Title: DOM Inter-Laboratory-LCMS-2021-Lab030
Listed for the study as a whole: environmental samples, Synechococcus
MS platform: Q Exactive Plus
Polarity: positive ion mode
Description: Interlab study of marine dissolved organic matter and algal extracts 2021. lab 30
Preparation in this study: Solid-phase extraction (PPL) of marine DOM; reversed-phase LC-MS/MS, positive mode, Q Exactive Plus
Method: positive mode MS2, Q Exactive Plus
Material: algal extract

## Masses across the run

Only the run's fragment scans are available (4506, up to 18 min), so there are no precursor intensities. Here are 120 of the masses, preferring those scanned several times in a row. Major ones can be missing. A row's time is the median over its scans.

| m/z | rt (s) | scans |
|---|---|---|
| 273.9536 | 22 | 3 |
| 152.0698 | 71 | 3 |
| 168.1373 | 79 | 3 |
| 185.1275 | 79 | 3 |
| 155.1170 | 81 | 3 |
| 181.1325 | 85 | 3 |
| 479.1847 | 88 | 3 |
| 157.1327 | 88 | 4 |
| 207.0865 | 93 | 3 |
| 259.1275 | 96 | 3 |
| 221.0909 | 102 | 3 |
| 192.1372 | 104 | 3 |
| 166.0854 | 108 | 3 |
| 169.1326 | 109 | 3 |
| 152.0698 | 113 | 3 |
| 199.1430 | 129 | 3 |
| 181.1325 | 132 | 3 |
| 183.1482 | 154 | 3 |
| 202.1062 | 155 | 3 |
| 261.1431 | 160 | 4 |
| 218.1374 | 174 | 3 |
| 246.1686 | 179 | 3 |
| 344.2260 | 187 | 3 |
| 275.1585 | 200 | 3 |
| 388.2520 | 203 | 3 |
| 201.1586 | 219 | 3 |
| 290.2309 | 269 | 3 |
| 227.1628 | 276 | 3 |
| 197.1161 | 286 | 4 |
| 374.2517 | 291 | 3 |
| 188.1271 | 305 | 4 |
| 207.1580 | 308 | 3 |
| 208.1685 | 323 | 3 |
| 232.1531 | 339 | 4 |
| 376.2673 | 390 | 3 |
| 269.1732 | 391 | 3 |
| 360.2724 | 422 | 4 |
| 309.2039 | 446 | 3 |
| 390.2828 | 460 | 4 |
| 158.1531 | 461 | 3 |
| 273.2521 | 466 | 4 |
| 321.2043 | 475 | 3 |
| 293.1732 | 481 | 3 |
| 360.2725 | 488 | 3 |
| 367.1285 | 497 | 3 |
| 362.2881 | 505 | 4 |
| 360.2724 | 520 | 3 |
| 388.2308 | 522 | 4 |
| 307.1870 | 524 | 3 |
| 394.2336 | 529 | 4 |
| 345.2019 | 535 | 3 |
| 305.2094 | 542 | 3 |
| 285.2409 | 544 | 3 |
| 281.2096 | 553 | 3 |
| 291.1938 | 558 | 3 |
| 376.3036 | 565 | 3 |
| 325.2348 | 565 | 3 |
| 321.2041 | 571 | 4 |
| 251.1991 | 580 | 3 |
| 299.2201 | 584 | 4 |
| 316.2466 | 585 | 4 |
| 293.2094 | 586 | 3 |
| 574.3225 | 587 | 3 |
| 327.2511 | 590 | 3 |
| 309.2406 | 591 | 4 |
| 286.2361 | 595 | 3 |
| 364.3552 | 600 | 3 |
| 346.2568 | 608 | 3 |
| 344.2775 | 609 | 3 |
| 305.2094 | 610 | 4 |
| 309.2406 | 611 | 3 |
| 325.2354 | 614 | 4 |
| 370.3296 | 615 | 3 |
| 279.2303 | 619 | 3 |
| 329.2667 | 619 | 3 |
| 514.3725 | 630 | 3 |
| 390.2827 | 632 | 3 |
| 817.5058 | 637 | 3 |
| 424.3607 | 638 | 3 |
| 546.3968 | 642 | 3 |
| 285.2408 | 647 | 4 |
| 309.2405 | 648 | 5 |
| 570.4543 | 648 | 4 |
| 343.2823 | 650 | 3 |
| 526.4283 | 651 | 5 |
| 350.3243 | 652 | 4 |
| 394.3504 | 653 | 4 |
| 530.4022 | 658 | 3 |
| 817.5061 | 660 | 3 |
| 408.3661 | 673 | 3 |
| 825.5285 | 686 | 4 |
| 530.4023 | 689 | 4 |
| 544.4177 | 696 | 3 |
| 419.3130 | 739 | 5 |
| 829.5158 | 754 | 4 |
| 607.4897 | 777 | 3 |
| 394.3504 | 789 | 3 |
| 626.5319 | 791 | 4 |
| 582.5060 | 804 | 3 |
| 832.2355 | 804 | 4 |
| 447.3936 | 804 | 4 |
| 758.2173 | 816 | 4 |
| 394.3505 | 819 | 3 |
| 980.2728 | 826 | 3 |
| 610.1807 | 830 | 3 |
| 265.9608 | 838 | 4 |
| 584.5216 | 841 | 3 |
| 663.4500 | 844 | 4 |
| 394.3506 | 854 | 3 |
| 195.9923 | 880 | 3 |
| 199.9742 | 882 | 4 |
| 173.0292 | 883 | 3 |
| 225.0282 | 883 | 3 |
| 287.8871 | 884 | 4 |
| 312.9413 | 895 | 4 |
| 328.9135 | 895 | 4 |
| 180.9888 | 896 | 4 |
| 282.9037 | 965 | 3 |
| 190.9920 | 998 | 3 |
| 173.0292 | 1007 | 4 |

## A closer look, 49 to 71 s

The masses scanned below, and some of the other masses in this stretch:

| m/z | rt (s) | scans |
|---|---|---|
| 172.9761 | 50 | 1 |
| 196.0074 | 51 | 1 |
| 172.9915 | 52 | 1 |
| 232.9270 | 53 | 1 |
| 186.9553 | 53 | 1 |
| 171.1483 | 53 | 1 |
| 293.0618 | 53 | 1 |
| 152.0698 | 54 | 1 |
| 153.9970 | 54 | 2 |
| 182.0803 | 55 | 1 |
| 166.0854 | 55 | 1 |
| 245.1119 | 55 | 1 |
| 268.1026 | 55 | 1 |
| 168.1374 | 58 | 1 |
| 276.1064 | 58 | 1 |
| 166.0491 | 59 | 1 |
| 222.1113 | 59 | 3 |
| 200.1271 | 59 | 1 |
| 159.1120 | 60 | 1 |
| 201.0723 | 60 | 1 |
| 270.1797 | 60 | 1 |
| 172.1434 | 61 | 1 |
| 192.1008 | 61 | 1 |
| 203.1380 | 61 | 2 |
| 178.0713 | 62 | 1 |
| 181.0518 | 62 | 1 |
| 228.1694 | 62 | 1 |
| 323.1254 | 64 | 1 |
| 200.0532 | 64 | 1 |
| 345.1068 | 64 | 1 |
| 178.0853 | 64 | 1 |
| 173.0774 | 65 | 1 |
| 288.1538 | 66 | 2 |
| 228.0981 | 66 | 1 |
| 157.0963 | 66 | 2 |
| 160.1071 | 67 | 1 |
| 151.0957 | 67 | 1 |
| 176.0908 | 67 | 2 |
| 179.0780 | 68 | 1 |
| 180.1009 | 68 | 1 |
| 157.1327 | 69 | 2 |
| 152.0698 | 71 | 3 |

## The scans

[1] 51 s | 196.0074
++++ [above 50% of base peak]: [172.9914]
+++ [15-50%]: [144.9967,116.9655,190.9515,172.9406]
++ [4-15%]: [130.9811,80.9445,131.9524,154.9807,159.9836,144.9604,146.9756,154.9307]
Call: Likely inorganic or metal-containing ion. Confidence 0.80.

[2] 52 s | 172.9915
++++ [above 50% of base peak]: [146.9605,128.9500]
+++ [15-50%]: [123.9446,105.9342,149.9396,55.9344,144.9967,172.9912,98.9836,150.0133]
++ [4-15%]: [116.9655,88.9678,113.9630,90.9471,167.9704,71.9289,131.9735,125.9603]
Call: Likely inorganic or metal-containing ion. Confidence 0.80.

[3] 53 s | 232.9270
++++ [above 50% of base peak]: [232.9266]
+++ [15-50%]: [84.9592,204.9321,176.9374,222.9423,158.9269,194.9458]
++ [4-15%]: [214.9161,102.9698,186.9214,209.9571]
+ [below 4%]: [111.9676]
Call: Likely inorganic or metal-containing ion. Confidence 0.80.

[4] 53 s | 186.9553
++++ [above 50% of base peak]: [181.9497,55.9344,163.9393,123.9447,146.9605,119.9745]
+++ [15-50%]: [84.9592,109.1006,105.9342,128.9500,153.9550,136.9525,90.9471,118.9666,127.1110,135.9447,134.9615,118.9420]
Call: Likely inorganic or metal-containing ion. Confidence 0.80.

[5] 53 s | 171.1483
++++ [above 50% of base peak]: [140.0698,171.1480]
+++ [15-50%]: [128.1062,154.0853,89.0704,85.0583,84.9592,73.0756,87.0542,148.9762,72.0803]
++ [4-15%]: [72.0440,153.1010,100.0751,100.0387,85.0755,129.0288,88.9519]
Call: Best ion formula, uncertain: C9H19N2O+. This spectrum alone may not be enough to confirm it.

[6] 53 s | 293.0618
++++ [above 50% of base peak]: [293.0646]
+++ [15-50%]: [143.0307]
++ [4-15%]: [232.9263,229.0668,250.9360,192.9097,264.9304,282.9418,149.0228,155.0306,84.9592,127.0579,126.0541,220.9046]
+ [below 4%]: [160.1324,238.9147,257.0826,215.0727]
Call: Low-mass fragments fit 126.0541 C6H8NO2+.

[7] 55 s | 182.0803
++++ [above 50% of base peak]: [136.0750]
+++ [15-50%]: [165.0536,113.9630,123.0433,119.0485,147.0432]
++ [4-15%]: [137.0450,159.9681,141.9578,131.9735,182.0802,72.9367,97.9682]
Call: Best structure, with high confidence: Tyrosine, NC(Cc1ccc(O)cc1)C(=O)O (C9H11NO3, [M+H]+). Confidence 0.94.
Annotated peaks: 119.0485 C8H7O+; 123.0433 C7H7O2+; 136.0750 C8H10NO+ tyrosine immonium; 147.0432 C9H7O2+; 165.0536 C9H9O3+; 182.0802 precursor
Candidates for C9H11NO3 [M+H]+, with the chance of each: Tyrosine, NC(Cc1ccc(O)cc1)C(=O)O: 94%; none of these: 6%

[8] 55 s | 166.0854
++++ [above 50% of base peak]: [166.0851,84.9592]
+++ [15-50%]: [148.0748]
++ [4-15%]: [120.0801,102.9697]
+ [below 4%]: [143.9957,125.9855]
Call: Composition C9H12NO2+; not identified further.

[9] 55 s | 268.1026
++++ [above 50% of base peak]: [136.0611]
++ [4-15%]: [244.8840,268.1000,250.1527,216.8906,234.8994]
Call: Likely Adenosine, Nc1ncnc2c1ncn2C1OC(CO)C(O)C1O or a close isomer (C10H13N5O4, [M+H]+). Confidence 0.71.
Annotated peaks: 136.0611 C5H6N5+; 268.1000 precursor
Candidates for C10H13N5O4 [M+H]+, with the chance of each: Adenosine, Nc1ncnc2c1ncn2C1OC(CO)C(O)C1O: 37%; none of these: 63%

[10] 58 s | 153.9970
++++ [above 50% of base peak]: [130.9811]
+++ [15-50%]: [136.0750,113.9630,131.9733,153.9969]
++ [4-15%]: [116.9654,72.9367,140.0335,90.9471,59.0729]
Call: Likely inorganic or metal-containing ion. Confidence 0.80.

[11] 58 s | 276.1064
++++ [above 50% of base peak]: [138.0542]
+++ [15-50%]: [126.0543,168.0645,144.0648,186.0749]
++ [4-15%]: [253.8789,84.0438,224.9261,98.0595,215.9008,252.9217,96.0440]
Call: [M+H-H2O]+ of C11H19NO8, probably N-Acetylmuramic Acid, CC(=O)NC1C(O)OC(CO)C(O)C1OC(C)C(=O)O. Confidence 0.75. Class: Organooxygen compounds.
Annotated peaks: 84.0438 C4H6NO+; 96.0440 C5H6NO+; 98.0595 C5H8NO+; 126.0543 C6H8NO2+; 138.0542 C7H8NO2+; 144.0648 C6H10NO3+; 168.0645 C8H10NO3+; 186.0749 C8H12NO4+
Candidates, with the chance of each: N-Acetylmuramic Acid, CC(=O)NC1C(O)OC(CO)C(O)C1OC(C)C(=O)O as [M+H-H2O]+: 75%; CC(O)=NC1C2OCC(O2)C(O)C1OC(C)C(=O)O as [M+H]+: 13%; none of these: 12%

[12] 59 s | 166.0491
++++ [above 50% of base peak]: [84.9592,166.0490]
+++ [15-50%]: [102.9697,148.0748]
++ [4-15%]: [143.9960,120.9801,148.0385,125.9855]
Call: Probably not a sample metabolite as such: calcium adduct ion, CaC2H12N3O3+. Confidence 0.59.

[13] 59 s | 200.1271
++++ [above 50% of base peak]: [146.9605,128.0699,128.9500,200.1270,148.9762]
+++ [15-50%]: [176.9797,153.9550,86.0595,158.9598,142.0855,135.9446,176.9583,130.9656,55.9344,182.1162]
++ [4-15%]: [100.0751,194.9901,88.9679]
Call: Best ion formula, uncertain: C10H18NO3+. This spectrum alone may not be enough to confirm it. Much of the strong signal is not assigned to this ion.

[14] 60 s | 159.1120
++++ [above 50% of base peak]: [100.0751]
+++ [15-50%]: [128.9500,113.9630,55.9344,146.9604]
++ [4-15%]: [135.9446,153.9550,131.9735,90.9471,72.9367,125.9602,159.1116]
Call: Ion C7H15N2O2+, likely [M+H]+ of C7H14N2O2; structure open. Confidence 0.77.
Annotated peaks: 100.0751 C5H10NO+; 159.1116 precursor

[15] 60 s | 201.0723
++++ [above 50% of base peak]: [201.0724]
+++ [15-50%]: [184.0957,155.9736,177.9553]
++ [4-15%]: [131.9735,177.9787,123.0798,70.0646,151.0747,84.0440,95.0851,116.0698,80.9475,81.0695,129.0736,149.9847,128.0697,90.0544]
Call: Low-mass fragments fit 128.0697 C6H10NO2+, 70.0646 C4H8N+. Commonly read as 70.0646 (proline immonium), though other structures fit.

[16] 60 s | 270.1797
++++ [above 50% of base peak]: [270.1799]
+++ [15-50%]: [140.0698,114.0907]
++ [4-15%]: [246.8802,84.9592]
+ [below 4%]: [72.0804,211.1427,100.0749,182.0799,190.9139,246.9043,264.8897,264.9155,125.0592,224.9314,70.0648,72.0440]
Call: Ion C13H24N3O3+, likely [M+H]+ of C13H23N3O3; structure open. Confidence 0.84.
Annotated peaks: 70.0648 C4H8N+; 72.0440 C3H6NO+; 72.0804 C4H10N+; 100.0749 C5H10NO+; 114.0907 C6H12NO+; 125.0592 C7H9O2+; 140.0698 C7H10NO2+; 182.0799 C9H12NO3+; 211.1427 C11H19N2O2+; 270.1799 precursor

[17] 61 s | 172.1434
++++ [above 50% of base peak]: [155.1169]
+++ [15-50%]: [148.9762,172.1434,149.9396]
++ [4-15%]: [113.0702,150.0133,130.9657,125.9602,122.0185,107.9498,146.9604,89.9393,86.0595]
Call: Composition C8H18N3O+; not identified further. Confidence 0.96.
Annotated peaks: 86.0595 C4H8NO+; 113.0702 C5H9N2O+; 155.1169 C8H15N2O+; 172.1434 precursor

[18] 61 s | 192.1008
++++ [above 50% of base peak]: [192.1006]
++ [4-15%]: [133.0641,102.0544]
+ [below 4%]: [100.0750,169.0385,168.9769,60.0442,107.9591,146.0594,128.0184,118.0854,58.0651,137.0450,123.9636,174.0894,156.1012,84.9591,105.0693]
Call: Composition C11H14NO2+; not identified further. Confidence 0.98.
Annotated peaks: 58.0651 C3H8N+; 60.0442 C2H6NO+; 100.0750 C5H10NO+; 102.0544 C4H8NO2+; 105.0693 C8H9+; 133.0641 C9H9O+; 146.0594 C9H8NO+; 174.0894 C11H12NO+; 192.1006 precursor

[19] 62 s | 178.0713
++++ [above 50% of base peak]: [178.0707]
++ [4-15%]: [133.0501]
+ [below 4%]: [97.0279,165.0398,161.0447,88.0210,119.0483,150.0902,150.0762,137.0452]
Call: Ion C7H8N5O+, likely [M+H]+ of C7H7N5O; structure open. Confidence 0.75.
Annotated peaks: 133.0501 C6H5N4+; 137.0452 C5H5N4O+; 150.0762 C6H8N5+; 161.0447 C7H5N4O+; 178.0707 precursor

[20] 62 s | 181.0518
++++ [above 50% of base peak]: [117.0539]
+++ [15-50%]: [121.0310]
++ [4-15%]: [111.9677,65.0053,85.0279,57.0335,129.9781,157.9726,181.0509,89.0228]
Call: Ion C6H13O4S+, likely [M+H]+ of C6H12O4S; structure open. Confidence 0.91.
Annotated peaks: 57.0335 C3H5O+; 65.0053 CH5OS+; 85.0279 C4H5O2+; 89.0228 C3H5O3+; 117.0539 C5H9O3+; 121.0310 C4H9O2S+; 181.0509 precursor

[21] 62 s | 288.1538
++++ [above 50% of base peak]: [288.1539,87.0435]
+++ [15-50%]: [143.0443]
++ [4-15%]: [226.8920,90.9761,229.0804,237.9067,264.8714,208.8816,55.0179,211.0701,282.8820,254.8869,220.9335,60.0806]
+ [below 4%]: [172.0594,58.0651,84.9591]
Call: Neutral losses: C3H9N to 229.0804. Low-mass fragments fit 172.0594 C7H10NO4+, 143.0443 C5H7N2O3+, 87.0435 C4H7O2+, 60.0806 C3H10N+, 55.0179 C3H3O+.

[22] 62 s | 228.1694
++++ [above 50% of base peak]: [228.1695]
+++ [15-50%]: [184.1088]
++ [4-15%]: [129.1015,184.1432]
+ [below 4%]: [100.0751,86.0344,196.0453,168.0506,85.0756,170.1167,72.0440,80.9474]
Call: Low-mass fragments fit 170.1167 C9H16NO2+, 129.1015 C6H13N2O+, 100.0751 C5H10NO+, 85.0756 C4H9N2+, 72.0440 C3H6NO+.

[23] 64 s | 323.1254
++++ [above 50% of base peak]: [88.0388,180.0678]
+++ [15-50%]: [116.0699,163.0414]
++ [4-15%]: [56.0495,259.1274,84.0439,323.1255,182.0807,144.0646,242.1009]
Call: Ion C12H23N2O6S+, likely [M+H]+ of C12H22N2O6S; structure open. Confidence 0.98. Class: Carboxylic acids and derivatives.
Annotated peaks: 56.0495 C3H6N+; 84.0439 C4H6NO+; 88.0388 C3H6NO2+; 116.0699 C5H10NO2+; 144.0646 C6H10NO3+; 163.0414 C6H11O3S+; 180.0678 C6H14NO3S+; 182.0807 C9H12NO3+; 242.1009 C11H16NO5+; 259.1274 C11H19N2O5+; 323.1255 precursor
Candidates for C12H22N2O6S [M+H]+, with the chance of each: COC(=O)C(N)CCC(=O)NC(CC[S+](C)[O-])C(=O)OC (in silico): 12%; none of these: 88%

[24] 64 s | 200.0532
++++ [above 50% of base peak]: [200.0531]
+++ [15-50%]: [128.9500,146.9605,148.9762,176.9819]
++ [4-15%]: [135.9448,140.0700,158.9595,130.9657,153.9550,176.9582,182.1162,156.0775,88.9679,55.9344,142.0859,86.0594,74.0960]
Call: Appears at about the same time as scan 19, and the two masses fit one molecule, C7H7N5O, as [M+H]+ there and [M+Na]+ here. So this ion is probably C7H7N5NaO+.

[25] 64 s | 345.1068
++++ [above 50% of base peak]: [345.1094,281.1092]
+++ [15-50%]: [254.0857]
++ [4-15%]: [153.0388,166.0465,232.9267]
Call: Elutes with scan 23, and together they fit one molecule, C12H22N2O6S, as [M+H]+ there and [M+Na]+ here. From this scan alone: Formula candidates: C18H21N2OS2+ 0.23.

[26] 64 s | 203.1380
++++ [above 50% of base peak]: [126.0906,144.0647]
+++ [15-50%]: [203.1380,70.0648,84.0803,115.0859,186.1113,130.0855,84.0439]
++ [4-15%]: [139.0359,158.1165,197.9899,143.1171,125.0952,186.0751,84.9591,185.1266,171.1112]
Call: Composition C9H19N2O3+; not identified further. Confidence 1.00.
Annotated peaks: 70.0648 C4H8N+; 84.0439 C4H6NO+; 84.0803 C5H10N+; 115.0859 C5H11N2O+; 125.0952 C8H13O+; 126.0906 C7H12NO+; 130.0855 C6H12NO2+; 143.1171 C7H15N2O+; 144.0647 C6H10NO3+; 158.1165 C8H16NO2+; 171.1112 C8H15N2O2+; 185.1266 C9H17N2O2+; 186.1113 C9H16NO3+; 203.1380 precursor

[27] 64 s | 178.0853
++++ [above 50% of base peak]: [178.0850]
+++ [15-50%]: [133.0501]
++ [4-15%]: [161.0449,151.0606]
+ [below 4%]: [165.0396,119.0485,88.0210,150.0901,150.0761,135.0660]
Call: Ion C10H12NO2+, likely [M+H]+ of C10H11NO2; structure open.

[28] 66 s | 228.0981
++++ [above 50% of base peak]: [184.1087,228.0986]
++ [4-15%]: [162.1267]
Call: Ion C12H15NNaO2+, likely [M+Na]+ of C12H15NO2; structure open. This ion alone may not settle the call. Confidence 0.79.
Annotated peaks: 184.1087 C11H15NNa+; 228.0986 precursor

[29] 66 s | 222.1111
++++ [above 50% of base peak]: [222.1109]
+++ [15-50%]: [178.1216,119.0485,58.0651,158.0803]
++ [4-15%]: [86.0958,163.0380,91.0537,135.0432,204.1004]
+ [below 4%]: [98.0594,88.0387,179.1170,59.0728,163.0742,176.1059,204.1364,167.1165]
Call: Composition C12H16NO3+; not identified further. Confidence 1.00.
Annotated peaks: 58.0651 C3H8N+; 86.0958 C5H12N+; 88.0387 C3H6NO2+; 91.0537 C7H7+; 98.0594 C5H8NO+; 119.0485 C8H7O+; 135.0432 C8H7O2+; 158.0803 C7H12NO3+; 163.0380 C9H7O3+; 163.0742 C10H11O2+; 176.1059 C11H14NO+; 178.1216 C11H16NO+; 204.1004 C12H14NO2+; 222.1109 precursor

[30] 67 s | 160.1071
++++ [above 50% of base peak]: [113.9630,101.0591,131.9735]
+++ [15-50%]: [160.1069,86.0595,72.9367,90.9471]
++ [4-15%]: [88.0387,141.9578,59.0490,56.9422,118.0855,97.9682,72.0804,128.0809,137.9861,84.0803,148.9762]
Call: Ion C6H14N3O2+, likely [M+H]+ of C6H13N3O2; structure open. Much of the strong signal is not assigned to this ion.

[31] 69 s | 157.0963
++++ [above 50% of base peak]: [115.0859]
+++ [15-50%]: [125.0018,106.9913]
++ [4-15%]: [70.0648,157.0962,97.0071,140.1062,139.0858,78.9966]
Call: Ion C7H13N2O2+, likely [M+H]+ of C7H12N2O2; structure open. Confidence 0.90.
Annotated peaks: 70.0648 C4H8N+; 115.0859 C5H11N2O+; 139.0858 C7H11N2O+; 157.0962 precursor

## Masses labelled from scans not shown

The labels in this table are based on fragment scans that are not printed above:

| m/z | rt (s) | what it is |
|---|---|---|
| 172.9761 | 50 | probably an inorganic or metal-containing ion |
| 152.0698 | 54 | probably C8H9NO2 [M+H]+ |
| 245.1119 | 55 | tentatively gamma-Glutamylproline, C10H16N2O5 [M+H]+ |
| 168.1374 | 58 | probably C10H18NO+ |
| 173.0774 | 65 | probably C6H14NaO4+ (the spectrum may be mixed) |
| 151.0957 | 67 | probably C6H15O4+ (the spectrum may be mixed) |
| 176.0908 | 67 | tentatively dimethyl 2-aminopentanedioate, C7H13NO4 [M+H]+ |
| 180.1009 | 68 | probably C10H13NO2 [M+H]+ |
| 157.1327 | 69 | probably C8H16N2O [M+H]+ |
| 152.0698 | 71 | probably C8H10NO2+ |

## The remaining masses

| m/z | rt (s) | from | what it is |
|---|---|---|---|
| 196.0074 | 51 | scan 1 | probably an inorganic or metal-containing ion |
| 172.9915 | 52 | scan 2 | probably an inorganic or metal-containing ion |
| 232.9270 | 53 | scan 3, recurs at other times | probably an inorganic or metal-containing ion (perhaps background, or a peak's tail) |
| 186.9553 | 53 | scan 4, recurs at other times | probably an inorganic or metal-containing ion (perhaps background, or a peak's tail) |
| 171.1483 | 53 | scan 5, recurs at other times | tentatively C9H19N2O+ (perhaps background, or a peak's tail) |
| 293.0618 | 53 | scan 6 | unknown |
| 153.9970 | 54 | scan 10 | probably an inorganic or metal-containing ion |
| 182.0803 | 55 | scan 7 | Tyrosine, C9H11NO3 [M+H]+ |
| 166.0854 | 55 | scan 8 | probably C9H12NO2+ |
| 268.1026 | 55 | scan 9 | likely Adenosine or an isomer, C10H13N5O4 [M+H]+ |
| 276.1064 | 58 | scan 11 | likely N-Acetylmuramic Acid, C11H19NO8 [M+H-H2O]+ |
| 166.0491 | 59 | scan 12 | probably a calcium adduct ion |
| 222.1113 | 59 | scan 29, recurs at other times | C12H16NO3+ (perhaps background, or a peak's tail) |
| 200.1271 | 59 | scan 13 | tentatively C10H18NO3+ (the spectrum may be mixed) |
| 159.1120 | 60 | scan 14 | probably C7H14N2O2 [M+H]+ |
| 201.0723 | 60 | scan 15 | unknown |
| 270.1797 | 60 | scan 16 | probably C13H23N3O3 [M+H]+ |
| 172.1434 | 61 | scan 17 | C8H18N3O+ |
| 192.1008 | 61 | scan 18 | C11H14NO2+ |
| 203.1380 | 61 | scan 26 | C9H19N2O3+ |
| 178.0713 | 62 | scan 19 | probably C7H7N5O [M+H]+ |
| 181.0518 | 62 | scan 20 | probably C6H12O4S [M+H]+ |
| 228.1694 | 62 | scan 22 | unknown |
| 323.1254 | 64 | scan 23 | probably C12H22N2O6S [M+H]+ |
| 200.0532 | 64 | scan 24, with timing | probably [M+Na]+ of the molecule that gives 178.0713 (C7H7N5O) |
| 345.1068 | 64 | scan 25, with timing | probably [M+Na]+ of the molecule that gives 323.1254 (C12H22N2O6S) |
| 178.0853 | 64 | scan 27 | probably C10H11NO2 [M+H]+ |
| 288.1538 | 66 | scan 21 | unknown |
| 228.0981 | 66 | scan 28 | probably C12H15NO2 [M+Na]+ |
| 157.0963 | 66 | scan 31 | probably C7H12N2O2 [M+H]+ |
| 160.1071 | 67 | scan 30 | probably C6H13N3O2 [M+H]+ (the spectrum may be mixed) |
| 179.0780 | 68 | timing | probably [M+Na]+ of the molecule that gives 157.0963 (C7H12N2O2) |

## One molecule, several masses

- At 62 s, 2 masses probably come from one molecule, C7H7N5O: 178.0713 [M+H]+ and 200.0532 [M+Na]+.
- At 64 s, 2 masses probably come from one molecule, C12H22N2O6S: 323.1254 [M+H]+ and 345.1068 [M+Na]+.
- At 66 s, 2 masses probably come from one molecule, C7H12N2O2: 157.0963 [M+H]+ and 179.0780 [M+Na]+.